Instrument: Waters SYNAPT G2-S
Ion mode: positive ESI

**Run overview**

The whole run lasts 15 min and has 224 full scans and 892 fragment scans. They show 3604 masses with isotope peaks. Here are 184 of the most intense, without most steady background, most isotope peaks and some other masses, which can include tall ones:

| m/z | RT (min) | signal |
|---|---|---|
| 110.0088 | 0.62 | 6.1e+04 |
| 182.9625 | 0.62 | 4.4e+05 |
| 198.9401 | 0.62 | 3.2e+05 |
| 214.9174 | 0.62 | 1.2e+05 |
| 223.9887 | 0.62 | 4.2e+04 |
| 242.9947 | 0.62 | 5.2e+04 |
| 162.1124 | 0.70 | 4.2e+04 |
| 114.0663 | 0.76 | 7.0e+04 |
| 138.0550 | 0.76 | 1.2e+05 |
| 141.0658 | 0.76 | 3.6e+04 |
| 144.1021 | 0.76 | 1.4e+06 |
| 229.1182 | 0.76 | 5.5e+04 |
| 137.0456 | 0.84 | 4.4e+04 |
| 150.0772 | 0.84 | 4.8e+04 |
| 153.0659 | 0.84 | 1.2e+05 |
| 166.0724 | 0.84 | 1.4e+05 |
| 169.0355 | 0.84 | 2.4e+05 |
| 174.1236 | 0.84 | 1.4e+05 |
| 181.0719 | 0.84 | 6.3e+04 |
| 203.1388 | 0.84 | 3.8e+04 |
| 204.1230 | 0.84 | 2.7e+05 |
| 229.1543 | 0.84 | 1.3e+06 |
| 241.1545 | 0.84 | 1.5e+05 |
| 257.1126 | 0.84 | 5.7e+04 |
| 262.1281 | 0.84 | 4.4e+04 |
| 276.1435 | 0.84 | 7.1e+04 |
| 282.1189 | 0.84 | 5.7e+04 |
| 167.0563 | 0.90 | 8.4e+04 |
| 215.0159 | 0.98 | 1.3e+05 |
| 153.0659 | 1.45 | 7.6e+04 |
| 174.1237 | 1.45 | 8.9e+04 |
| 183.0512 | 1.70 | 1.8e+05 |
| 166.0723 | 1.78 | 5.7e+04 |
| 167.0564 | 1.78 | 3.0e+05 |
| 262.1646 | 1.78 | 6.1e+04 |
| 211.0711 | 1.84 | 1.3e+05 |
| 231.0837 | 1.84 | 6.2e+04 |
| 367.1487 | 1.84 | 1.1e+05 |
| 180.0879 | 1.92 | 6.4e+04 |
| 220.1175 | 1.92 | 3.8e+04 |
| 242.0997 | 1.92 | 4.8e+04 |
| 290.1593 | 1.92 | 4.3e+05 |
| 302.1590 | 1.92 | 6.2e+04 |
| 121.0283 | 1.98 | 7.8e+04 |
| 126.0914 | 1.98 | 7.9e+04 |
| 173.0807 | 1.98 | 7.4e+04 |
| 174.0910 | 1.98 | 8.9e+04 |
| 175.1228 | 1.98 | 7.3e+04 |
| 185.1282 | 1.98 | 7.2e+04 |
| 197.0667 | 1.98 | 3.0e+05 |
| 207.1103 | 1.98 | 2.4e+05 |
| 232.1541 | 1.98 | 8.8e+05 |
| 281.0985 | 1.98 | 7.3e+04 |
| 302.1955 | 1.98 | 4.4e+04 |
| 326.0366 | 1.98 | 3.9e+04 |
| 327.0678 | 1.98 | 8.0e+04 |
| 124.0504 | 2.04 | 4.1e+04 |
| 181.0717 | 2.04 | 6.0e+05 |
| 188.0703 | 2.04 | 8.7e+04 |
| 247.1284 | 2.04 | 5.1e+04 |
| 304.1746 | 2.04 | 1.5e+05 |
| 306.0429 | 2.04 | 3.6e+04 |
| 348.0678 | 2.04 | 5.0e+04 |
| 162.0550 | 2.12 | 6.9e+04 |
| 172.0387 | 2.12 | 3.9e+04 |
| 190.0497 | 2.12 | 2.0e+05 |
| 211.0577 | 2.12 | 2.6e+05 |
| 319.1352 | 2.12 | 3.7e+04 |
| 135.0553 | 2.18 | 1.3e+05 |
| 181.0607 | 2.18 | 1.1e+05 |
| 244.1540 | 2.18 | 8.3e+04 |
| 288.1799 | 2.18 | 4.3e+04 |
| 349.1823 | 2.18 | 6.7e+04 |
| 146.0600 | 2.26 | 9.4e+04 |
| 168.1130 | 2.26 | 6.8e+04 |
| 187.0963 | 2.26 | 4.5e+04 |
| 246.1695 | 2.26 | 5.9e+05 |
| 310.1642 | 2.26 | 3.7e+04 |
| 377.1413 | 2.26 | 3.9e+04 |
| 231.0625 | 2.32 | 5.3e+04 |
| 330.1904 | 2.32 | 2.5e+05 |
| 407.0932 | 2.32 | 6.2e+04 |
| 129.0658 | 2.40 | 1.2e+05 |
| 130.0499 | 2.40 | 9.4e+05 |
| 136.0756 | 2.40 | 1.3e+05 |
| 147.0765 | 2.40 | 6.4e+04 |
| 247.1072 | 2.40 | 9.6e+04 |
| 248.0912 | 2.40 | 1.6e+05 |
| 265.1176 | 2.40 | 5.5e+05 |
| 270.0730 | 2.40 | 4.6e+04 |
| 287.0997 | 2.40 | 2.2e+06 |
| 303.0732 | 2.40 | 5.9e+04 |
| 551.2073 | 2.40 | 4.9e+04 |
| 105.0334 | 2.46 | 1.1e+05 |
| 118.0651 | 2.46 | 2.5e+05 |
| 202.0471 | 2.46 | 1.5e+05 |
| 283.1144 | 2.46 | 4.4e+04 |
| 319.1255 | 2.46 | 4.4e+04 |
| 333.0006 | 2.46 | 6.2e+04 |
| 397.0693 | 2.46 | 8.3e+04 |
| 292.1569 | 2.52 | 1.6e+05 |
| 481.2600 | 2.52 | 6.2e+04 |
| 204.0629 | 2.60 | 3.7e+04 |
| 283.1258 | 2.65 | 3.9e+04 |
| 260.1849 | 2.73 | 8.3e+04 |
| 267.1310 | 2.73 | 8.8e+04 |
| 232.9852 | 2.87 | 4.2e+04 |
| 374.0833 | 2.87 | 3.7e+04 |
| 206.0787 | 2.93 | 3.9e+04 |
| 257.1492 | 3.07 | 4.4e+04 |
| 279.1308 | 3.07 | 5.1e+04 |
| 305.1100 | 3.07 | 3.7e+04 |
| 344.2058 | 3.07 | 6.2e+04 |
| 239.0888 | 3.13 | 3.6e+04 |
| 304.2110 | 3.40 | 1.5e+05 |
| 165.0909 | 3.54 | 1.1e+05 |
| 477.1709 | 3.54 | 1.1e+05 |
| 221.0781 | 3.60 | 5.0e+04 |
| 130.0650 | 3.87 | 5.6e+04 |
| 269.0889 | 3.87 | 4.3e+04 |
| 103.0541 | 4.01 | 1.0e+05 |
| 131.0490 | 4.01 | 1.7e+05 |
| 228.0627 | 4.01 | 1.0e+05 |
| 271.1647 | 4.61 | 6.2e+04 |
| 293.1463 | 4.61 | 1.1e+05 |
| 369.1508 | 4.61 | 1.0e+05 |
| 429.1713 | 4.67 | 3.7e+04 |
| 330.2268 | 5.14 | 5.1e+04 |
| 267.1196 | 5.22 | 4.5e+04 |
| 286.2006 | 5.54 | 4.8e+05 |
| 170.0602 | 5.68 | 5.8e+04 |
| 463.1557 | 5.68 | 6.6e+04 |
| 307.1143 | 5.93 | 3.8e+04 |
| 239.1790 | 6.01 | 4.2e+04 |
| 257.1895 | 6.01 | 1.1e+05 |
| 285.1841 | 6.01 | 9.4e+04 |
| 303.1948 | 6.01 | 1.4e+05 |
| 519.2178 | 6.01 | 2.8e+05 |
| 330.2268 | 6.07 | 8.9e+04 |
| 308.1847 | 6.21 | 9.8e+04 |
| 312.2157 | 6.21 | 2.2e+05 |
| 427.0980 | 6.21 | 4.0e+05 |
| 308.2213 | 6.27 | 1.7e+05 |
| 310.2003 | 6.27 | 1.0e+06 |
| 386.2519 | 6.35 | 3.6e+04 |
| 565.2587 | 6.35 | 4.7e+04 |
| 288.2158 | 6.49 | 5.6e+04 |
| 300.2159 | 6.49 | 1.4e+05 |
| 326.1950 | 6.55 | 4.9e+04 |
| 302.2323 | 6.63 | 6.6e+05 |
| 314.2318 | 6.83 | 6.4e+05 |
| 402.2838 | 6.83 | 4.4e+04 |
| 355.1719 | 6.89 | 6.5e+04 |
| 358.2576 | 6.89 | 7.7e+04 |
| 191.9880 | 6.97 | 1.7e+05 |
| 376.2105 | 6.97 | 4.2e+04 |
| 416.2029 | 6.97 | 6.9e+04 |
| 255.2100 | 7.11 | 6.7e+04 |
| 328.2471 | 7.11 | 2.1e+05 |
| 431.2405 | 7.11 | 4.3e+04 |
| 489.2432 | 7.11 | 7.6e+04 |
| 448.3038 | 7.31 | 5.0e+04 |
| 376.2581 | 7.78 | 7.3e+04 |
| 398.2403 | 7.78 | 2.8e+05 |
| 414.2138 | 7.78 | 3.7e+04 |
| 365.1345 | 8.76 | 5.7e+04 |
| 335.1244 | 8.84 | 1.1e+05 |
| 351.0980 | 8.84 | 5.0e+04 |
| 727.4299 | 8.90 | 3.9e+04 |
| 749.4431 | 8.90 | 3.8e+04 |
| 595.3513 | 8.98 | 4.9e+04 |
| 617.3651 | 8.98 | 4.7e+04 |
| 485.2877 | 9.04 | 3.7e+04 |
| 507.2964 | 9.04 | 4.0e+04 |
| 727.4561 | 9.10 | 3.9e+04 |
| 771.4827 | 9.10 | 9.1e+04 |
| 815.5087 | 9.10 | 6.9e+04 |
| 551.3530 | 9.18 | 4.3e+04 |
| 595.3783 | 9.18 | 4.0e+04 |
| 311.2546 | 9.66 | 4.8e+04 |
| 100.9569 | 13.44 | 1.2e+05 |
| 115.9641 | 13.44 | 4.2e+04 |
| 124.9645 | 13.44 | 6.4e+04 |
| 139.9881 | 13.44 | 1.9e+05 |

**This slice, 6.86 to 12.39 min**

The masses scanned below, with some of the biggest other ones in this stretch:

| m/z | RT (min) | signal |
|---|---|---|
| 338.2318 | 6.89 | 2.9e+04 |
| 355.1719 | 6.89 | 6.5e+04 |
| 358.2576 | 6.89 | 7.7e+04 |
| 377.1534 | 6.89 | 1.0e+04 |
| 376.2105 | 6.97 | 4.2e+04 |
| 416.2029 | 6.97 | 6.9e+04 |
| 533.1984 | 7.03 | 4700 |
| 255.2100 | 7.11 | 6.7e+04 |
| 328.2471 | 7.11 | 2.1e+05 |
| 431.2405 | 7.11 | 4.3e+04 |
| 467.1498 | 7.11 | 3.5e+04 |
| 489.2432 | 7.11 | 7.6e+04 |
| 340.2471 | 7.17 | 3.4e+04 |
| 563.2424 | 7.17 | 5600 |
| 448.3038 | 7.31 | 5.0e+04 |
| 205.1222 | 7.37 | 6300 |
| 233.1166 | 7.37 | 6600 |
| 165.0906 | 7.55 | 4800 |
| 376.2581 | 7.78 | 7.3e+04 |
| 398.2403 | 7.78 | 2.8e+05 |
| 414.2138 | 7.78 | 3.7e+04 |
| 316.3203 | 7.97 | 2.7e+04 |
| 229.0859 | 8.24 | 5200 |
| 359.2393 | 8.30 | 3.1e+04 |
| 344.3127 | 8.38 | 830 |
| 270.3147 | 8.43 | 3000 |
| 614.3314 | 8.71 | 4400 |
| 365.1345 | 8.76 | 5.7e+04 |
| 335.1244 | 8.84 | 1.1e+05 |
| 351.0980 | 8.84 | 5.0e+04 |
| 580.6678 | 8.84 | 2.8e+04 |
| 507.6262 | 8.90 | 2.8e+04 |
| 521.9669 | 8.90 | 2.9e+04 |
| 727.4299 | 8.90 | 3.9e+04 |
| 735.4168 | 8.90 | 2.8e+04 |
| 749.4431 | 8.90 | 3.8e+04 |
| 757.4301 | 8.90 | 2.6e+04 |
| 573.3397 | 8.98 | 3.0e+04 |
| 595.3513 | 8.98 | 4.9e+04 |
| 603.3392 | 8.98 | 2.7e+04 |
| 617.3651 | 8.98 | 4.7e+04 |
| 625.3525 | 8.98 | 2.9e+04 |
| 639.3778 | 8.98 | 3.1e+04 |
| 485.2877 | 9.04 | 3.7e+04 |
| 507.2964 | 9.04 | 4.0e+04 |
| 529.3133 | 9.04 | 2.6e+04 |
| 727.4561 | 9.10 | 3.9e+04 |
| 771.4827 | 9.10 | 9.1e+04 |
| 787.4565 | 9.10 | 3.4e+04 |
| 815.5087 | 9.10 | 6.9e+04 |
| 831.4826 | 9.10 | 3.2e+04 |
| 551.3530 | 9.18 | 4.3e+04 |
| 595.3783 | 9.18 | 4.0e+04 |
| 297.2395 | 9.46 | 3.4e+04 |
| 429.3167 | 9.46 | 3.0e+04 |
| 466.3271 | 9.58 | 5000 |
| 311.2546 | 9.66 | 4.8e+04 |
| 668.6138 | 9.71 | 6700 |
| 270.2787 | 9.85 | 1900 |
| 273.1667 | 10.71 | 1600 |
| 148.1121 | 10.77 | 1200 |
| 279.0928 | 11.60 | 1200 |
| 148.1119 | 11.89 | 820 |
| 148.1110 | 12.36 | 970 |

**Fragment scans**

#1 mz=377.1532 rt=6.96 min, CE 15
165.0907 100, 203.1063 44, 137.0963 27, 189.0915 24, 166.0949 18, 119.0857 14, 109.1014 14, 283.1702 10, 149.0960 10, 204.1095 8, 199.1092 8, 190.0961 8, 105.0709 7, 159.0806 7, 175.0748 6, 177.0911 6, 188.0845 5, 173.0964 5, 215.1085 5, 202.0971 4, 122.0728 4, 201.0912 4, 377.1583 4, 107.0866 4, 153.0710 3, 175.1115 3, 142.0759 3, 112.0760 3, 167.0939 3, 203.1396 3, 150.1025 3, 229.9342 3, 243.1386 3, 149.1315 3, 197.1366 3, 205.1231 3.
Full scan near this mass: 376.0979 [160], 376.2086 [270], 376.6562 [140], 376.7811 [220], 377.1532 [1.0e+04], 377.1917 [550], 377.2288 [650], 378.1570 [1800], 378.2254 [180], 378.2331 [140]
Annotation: Small ions: 119.0857 C9H11+, 109.1014 C8H13+, 105.0709 C8H9+.

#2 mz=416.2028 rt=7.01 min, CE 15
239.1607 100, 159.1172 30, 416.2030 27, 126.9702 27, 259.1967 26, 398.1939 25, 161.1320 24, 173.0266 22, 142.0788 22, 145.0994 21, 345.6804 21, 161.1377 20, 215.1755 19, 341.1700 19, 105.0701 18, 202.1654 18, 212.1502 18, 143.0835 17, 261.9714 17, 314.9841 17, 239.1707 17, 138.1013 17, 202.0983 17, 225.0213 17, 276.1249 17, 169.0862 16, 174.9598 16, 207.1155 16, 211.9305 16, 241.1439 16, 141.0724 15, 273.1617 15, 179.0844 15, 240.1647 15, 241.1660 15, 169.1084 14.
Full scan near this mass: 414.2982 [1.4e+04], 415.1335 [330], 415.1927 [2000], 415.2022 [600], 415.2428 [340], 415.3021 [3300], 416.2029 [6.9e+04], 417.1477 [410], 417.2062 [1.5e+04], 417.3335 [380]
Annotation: Neutral losses: H2O to 398.1939, C2H5NO2 to 341.1700. Small ions: 159.1172 C12H15+, 105.0701 C8H9+.

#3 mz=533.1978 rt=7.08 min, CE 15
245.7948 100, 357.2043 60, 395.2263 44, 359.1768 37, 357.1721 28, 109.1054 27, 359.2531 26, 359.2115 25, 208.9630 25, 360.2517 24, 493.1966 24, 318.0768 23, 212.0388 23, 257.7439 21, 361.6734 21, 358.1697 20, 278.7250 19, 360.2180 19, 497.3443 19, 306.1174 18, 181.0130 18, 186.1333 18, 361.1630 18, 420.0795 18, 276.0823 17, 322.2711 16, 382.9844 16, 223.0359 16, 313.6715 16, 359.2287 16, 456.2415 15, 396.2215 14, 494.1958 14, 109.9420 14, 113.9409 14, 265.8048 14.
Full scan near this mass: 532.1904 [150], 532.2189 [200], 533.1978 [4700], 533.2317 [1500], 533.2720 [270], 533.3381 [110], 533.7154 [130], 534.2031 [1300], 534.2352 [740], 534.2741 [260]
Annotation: Ion formula probably C25H34NaO11+. A better scan would help confirm this. Much of the strong signal is not assigned to this ion.

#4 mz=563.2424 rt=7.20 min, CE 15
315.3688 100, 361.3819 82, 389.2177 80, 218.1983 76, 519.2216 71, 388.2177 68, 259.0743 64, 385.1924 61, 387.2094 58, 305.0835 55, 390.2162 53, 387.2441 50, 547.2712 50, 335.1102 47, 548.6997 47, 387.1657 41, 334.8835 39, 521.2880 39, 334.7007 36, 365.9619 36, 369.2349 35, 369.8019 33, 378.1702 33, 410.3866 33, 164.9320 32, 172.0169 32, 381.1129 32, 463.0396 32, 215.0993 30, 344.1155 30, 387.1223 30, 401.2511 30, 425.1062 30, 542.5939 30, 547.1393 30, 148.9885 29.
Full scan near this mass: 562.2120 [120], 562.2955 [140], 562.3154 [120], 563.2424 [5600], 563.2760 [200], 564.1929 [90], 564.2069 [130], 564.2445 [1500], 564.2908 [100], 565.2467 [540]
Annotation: Composition C27H40NaO11+; not identified further. A better scan would help confirm this. Much of the strong signal is not assigned to this ion.

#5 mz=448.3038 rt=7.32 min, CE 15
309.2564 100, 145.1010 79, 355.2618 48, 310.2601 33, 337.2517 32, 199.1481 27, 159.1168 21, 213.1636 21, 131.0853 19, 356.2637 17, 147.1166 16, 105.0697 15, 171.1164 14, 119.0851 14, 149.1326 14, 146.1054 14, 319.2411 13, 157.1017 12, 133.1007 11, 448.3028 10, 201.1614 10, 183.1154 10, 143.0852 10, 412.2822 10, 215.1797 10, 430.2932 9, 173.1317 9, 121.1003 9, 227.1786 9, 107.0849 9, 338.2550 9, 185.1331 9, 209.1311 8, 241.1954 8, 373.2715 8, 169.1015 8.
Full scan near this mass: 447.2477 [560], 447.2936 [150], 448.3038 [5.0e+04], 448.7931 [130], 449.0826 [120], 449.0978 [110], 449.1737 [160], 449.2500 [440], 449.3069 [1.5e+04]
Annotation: Ion C26H42NO5+, likely [M+H]+ of C26H41NO5; structure open. Likely class: Steroids and steroid derivatives.
Chance of each structure for C26H41NO5 [M+H]+:
  CC(CCC(=O)NCC(=O)O)C1CCC2C3CCC4CC(O)CCC4(C)C3CC(=O)C12C (in silico): 12%
  not listed: 88%
Peaks:
  105.0697 C8H9+
  107.0849 C8H11+
  119.0851 C9H11+
  121.1003 C9H13+
  131.0853 C10H11+
  133.1007 C10H13+
  143.0852 C11H11+
  145.1010 C11H13+
  147.1166 C11H15+
  149.1326 C11H17+
  157.1017 C12H13+
  159.1168 C12H15+
  169.1015 C13H13+
  171.1164 C13H15+
  173.1317 C13H17+
  183.1154 C14H15+
  185.1331 C14H17+
  199.1481 C15H19+
  209.1311 C16H17+
  213.1636 C16H21+
  215.1797 C16H23+
  227.1786 C17H23+
  241.1954 C18H25+
  309.2564 C23H33+ (C3H9NO5 lost)
  319.2411 C24H31+
  337.2517 C24H33O+
  355.2618 C24H35O2+ (C2H7NO3 lost)
  373.2715 C24H37O3+ (C2H5NO2 lost)
  412.2822 C26H38NO3+ (2 H2O lost)
  430.2932 C26H40NO4+ (H2O lost)
  448.3028 precursor

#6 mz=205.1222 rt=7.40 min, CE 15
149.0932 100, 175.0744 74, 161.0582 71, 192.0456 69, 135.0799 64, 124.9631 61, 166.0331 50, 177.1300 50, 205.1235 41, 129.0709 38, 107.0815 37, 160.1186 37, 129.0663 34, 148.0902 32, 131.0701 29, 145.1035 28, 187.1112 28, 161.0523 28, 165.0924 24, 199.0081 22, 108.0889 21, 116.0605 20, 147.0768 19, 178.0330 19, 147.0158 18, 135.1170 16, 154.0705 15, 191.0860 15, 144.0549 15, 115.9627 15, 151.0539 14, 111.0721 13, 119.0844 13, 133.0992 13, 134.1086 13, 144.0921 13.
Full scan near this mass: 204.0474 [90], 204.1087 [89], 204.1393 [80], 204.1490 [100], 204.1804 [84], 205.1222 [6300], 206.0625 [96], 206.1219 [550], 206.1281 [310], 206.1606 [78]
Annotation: Ion formula probably C13H17O2+. Much of the strong signal is not assigned to this ion.

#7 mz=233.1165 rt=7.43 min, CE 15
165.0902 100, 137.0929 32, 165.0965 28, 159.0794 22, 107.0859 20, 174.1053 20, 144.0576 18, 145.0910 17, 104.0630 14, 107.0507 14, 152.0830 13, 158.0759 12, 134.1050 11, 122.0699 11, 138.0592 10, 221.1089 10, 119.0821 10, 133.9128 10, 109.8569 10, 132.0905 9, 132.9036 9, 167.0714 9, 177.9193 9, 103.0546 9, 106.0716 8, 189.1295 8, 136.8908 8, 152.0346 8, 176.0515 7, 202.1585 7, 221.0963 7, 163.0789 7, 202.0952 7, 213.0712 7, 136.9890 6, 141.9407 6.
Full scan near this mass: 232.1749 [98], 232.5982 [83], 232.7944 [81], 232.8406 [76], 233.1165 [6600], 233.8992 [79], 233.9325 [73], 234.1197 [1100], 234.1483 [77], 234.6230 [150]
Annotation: Ion formula probably C14H17O3+.
Chance of each structure for C14H16O3 [M+H]+:
  fraxinellone, CC1=C2C(=O)OC(c3ccoc3)C2(C)CCC1: 19%
  not listed: 81%
Peaks:
  103.0546 C8H7+ (C6H10O3 lost)
  107.0859 C8H11+ (C6H6O3 lost)
  159.0794 C11H11O+ (C3H6O2 lost)
  165.0902 C10H13O2+ (C4H4O lost)
  167.0714 C9H11O3+ (C5H6 lost)

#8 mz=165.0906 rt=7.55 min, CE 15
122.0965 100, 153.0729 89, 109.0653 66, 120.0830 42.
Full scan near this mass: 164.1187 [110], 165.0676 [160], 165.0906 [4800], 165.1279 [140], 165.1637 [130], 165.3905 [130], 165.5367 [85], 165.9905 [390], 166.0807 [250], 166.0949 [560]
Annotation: Ion formula probably C10H13O2+. Possibly formed in the source. Much of the strong signal is not assigned to this ion.

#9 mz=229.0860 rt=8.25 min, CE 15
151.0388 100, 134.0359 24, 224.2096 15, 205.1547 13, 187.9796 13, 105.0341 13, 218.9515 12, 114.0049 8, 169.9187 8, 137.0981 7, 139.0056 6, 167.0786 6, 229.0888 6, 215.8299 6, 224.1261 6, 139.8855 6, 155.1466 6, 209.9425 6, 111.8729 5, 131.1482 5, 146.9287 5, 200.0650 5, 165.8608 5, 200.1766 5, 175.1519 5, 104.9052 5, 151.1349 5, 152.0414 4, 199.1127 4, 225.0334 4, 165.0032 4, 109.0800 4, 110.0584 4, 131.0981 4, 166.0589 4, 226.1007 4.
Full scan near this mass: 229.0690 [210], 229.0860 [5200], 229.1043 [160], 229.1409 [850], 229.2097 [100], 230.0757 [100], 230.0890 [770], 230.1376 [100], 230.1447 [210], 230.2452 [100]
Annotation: Composition C14H13O3+; not identified further.
Chance of each structure for C14H12O3 [M+H]+:
  oxybenzone, COc1ccc(C(=O)c2ccccc2)c(O)c1: 24%
  (2-hydroxy-5-methoxyphenyl)-phenylmethanone, COc1ccc(O)c(C(=O)c2ccccc2)c1: 3%
  not listed: 73%
Peaks:
  105.0341 C7H5O+ (C7H8O2 lost)
  151.0388 C8H7O3+ (C6H6 lost)
  229.0888 precursor

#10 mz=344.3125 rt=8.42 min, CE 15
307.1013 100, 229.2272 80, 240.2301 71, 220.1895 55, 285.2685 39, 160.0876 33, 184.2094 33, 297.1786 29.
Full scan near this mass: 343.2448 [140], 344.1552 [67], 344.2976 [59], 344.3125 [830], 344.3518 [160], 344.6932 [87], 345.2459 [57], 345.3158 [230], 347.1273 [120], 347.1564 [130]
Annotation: Ion formula probably C20H42NO3+. A better scan would help confirm this. Much of the strong signal is not assigned to this ion. The spectrum may be mixed.

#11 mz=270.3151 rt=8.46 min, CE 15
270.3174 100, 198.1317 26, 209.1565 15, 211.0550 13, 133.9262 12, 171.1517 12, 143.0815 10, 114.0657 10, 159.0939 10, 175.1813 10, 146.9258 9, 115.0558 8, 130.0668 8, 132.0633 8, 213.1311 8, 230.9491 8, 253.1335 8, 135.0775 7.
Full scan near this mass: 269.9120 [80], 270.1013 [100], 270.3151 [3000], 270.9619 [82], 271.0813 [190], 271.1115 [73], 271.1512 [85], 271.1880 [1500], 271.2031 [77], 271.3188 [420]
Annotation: Ion formula probably C18H40N+. A better scan would help confirm this.

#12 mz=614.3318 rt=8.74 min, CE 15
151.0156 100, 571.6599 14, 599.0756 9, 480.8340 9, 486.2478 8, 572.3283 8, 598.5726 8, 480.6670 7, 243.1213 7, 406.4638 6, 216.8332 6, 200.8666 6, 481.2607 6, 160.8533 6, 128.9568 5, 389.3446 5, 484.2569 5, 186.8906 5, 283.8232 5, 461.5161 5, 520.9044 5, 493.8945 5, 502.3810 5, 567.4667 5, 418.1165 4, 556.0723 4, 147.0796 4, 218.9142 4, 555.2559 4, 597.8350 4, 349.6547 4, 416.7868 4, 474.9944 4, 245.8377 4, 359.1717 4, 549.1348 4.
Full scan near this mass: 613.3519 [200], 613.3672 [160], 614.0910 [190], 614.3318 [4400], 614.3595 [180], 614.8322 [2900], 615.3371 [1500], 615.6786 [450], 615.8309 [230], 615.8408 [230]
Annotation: Ranked ion formulas (unconfirmed): C27H53NO12P+ 0.13. The spectrum may be mixed.

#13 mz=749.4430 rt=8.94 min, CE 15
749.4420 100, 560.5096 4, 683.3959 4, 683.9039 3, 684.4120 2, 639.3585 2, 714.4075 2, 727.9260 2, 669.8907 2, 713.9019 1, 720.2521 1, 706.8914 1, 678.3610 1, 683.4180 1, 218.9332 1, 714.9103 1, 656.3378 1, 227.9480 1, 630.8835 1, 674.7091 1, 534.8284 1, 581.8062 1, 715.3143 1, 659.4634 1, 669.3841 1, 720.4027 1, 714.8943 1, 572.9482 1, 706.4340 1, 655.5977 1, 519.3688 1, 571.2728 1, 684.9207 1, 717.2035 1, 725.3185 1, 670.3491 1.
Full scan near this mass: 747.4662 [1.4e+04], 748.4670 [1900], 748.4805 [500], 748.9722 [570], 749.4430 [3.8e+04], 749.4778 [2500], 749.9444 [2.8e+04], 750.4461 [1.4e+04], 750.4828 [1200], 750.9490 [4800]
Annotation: Neutral losses: H2O + NH3 to 714.4075, HNCO to 706.4340.

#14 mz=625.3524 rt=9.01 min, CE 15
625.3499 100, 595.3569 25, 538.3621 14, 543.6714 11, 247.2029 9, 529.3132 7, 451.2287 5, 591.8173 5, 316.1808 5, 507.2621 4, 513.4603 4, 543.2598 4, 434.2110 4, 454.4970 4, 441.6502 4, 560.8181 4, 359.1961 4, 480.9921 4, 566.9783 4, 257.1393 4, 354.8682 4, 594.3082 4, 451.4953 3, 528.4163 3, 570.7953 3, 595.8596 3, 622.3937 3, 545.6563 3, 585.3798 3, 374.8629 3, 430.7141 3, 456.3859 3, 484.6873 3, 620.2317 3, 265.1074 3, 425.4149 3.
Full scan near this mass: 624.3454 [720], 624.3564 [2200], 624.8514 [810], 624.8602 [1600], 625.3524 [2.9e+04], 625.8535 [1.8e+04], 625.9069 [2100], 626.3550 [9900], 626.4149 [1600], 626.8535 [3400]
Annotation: Neutral losses: CH5N to 594.3082.

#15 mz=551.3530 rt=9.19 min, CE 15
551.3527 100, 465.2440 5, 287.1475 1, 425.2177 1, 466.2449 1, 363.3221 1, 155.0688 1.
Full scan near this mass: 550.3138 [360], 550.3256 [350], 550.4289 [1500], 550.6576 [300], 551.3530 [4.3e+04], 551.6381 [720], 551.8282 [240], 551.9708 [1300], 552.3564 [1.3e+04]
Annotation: Ion C29H52NaO8+, likely [M+Na]+ of C29H52O8; structure open. Likely class: Benzene and substituted derivatives.
Peaks:
  155.0688 C6H12NaO3+
  363.3221 C22H44NaO2+ (C7H8O6 lost)
  425.2177 C20H34NaO8+ (C9H18 lost)
  465.2440 C23H38NaO8+ (C6H14 lost)
  551.3527 precursor

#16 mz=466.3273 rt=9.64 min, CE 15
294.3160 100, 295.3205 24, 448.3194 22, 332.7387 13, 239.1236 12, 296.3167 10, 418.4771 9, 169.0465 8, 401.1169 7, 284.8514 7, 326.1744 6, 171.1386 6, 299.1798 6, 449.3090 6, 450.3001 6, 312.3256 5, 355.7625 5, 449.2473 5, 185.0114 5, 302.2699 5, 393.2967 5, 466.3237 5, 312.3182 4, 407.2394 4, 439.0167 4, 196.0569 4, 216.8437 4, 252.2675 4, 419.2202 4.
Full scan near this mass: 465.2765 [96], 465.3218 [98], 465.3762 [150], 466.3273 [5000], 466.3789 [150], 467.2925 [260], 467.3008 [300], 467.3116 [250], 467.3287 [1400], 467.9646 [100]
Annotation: A weak lead: LPE O-18:1, C23H48NO6P, [M+H]+.
Peaks:
  171.1386 C10H19O2+
  294.3160 C20H40N+ (C3H9O6P lost)
  302.2699 C17H36NO3+ (C6H13O3P lost)
  312.3256 C20H42NO+ (C3H7O5P lost)
  326.1744 C13H29NO6P+ (C10H20 lost)
  448.3194 C23H47NO5P+ (H2O lost)
  450.3001 C22H45NO6P+ (CH4 lost)

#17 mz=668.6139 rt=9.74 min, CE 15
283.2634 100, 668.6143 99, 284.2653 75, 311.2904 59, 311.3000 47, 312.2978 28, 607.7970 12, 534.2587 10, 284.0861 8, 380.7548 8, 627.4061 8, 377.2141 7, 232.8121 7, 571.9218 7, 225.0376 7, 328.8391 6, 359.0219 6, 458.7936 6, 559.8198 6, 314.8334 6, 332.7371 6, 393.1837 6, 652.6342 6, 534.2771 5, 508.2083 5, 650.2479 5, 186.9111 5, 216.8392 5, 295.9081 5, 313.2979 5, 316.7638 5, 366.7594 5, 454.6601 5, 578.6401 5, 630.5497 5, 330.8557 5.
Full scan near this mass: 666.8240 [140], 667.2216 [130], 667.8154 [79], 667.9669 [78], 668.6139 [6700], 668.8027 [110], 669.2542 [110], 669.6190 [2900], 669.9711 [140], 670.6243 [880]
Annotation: Ion formula probably C41H82NO5+. A better scan would help confirm this. Much of the strong signal is not assigned to this ion.

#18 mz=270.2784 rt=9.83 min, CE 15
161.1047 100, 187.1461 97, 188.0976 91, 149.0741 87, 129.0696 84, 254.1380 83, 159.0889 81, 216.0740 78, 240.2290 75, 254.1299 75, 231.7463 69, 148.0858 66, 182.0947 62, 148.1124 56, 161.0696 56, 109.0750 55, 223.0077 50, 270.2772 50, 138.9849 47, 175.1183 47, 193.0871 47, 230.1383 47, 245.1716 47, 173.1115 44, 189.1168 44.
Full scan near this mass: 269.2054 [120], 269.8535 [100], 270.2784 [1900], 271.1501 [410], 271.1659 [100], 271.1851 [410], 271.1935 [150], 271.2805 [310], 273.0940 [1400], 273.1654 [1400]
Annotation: Composition C17H36NO+; not identified further. A better scan would help confirm this. Much of the strong signal is not assigned to this ion.

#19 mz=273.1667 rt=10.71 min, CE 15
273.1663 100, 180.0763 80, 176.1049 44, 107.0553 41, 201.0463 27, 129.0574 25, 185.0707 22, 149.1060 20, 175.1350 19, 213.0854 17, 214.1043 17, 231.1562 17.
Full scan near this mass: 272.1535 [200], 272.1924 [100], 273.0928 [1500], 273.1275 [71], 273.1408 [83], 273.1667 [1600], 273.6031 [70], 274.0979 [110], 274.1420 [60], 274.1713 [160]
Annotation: Unknown. The spectrum may be mixed.

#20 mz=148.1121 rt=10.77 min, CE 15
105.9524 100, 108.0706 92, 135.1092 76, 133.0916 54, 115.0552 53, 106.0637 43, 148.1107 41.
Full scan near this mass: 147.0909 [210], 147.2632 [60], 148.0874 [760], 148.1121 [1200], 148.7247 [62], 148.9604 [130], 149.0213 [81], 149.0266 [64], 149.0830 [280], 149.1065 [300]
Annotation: Ion formula probably C10H14N+. Much of the strong signal is not assigned to this ion. The spectrum may be mixed.

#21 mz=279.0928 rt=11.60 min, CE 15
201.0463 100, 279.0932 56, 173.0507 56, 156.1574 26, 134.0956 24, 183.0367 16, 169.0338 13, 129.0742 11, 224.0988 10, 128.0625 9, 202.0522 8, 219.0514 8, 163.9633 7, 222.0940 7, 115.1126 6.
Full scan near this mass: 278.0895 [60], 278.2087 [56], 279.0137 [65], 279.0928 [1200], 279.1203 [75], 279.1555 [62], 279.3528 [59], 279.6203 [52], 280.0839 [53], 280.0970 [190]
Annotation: Best structure, with high confidence: Triphenylphosphine oxide, O=P(c1ccccc1)(c1ccccc1)c1ccccc1 (C18H15OP, [M+H]+). Likely class: Benzene and substituted derivatives.
Chance of each structure for C18H15OP [M+H]+:
  Triphenylphosphine oxide, O=P(c1ccccc1)(c1ccccc1)c1ccccc1: 100%
  not listed: 0%
Peaks:
  201.0463 C12H10OP+ (piece *P(=O)(c1ccccc1)c1ccccc1)
  279.0932 precursor

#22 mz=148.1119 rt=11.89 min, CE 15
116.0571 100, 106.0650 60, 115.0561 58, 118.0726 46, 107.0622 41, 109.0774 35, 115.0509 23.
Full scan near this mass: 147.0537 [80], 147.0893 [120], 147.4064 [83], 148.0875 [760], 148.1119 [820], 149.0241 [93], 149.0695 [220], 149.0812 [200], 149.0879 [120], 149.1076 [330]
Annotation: Neutral losses: C3H6 to 106.0650. The spectrum may be mixed.

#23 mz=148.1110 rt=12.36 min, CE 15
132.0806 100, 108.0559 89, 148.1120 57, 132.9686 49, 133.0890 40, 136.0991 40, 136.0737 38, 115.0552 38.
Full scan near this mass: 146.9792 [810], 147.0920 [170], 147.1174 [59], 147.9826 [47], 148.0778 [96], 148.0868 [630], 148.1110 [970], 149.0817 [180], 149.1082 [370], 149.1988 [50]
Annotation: Ion formula probably C10H14N+. A better scan would help confirm this. Much of the strong signal is not assigned to this ion. The spectrum may be mixed.

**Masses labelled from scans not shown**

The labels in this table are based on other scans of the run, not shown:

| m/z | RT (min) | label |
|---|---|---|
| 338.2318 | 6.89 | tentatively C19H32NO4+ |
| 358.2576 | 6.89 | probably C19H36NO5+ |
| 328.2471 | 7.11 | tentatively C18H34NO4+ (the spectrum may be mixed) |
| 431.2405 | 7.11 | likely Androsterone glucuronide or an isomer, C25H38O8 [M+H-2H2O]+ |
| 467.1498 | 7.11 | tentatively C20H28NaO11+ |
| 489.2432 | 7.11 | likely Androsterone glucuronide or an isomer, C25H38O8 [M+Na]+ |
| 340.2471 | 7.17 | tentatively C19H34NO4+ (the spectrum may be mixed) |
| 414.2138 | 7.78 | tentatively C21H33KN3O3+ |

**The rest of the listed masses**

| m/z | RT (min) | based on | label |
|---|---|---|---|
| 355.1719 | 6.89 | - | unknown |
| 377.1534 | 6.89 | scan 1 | unknown |
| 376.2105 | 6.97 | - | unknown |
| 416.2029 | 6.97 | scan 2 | unknown |
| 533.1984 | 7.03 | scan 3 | tentatively C25H34NaO11+ (the spectrum may be mixed) |
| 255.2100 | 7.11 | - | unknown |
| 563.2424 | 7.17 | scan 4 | probably C27H40NaO11+ (the spectrum may be mixed) |
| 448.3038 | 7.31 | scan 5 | probably C26H41NO5 [M+H]+ |
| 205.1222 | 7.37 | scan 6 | tentatively C13H17O2+ (the spectrum may be mixed) |
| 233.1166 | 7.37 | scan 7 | tentatively C14H17O3+ |
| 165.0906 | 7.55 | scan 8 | tentatively C10H13O2+ (the spectrum may be mixed) |
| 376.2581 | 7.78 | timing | probably [M+H]+ of the molecule that gives 414.2138 (tentatively C21H33N3O3) |
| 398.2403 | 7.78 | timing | probably [M+Na]+ of the molecule that gives 414.2138 (tentatively C21H33N3O3) |
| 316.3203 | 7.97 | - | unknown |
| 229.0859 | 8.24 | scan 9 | C14H13O3+ |
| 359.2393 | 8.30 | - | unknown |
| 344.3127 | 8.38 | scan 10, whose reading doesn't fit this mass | unknown |
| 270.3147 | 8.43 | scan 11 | tentatively C18H40N+ |
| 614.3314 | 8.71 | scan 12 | unknown |
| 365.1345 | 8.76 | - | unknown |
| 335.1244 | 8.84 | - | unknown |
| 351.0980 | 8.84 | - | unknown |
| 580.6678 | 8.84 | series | probably an ethoxylated polymer, in a series with steps of C2H4O |
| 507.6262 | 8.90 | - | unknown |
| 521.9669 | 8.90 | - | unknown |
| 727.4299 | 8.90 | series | probably an ethoxylated polymer, in a series with steps of C2H4O |
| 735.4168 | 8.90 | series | probably an ethoxylated polymer, in a series with steps of C2H4O |
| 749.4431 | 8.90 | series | probably an ethoxylated polymer, in a series with steps of C2H4O |
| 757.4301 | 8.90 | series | probably an ethoxylated polymer, in a series with steps of C2H4O |
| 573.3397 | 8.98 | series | probably an ethoxylated polymer, in a series with steps of C2H4O |
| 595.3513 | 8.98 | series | probably an ethoxylated polymer, in a series with steps of C2H4O |
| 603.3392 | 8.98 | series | probably an ethoxylated polymer, in a series with steps of C2H4O |
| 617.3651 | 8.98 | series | probably an ethoxylated polymer, in a series with steps of C2H4O |
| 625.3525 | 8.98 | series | probably an ethoxylated polymer, in a series with steps of C2H4O |
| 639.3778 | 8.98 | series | probably an ethoxylated polymer, in a series with steps of C2H4O |
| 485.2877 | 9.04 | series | probably an ethoxylated polymer, in a series with steps of C2H4O |
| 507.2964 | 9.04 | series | probably an ethoxylated polymer, in a series with steps of C2H4O |
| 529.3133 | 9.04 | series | probably an ethoxylated polymer, in a series with steps of C2H4O |
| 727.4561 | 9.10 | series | probably an ethoxylated polymer, in a series with steps of C2H4O |
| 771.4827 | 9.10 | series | probably an ethoxylated polymer, in a series with steps of C2H4O |
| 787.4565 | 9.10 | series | probably an ethoxylated polymer, in a series with steps of C2H4O |
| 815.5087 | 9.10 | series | probably an ethoxylated polymer, in a series with steps of C2H4O |
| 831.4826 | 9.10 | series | probably an ethoxylated polymer, in a series with steps of C2H4O |
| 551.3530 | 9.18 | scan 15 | probably C29H52O8 [M+Na]+, in a PEG-type series, so probably a contaminant |
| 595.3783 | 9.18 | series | probably an ethoxylated polymer, in a series with steps of C2H4O |
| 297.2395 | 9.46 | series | probably an ethoxylated polymer, in a series with steps of C2H4O |
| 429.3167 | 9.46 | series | probably an ethoxylated polymer, in a series with steps of C2H4O |
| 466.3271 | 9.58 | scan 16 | tentatively LPE O-18:1, C23H48NO6P [M+H]+ |
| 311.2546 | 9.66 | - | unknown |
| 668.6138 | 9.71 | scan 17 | tentatively C41H82NO5+ (the spectrum may be mixed) |
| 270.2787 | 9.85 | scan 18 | probably C17H36NO+ (the spectrum may be mixed) |
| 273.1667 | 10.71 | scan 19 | unknown |
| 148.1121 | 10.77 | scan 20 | tentatively C10H14N+ (the spectrum may be mixed) |
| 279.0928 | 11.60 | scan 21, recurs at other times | Triphenylphosphine oxide, C18H15OP [M+H]+, usually a lab contaminant (perhaps background, or a peak's tail) |
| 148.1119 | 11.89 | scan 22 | unknown |
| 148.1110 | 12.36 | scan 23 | tentatively C10H14N+ (the spectrum may be mixed) |

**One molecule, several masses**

- At 7.78 min, 3 masses probably come from one molecule, C21H33N3O3: 414.2138 [M+K]+, 376.2581 [M+H]+ and 398.2403 [M+Na]+.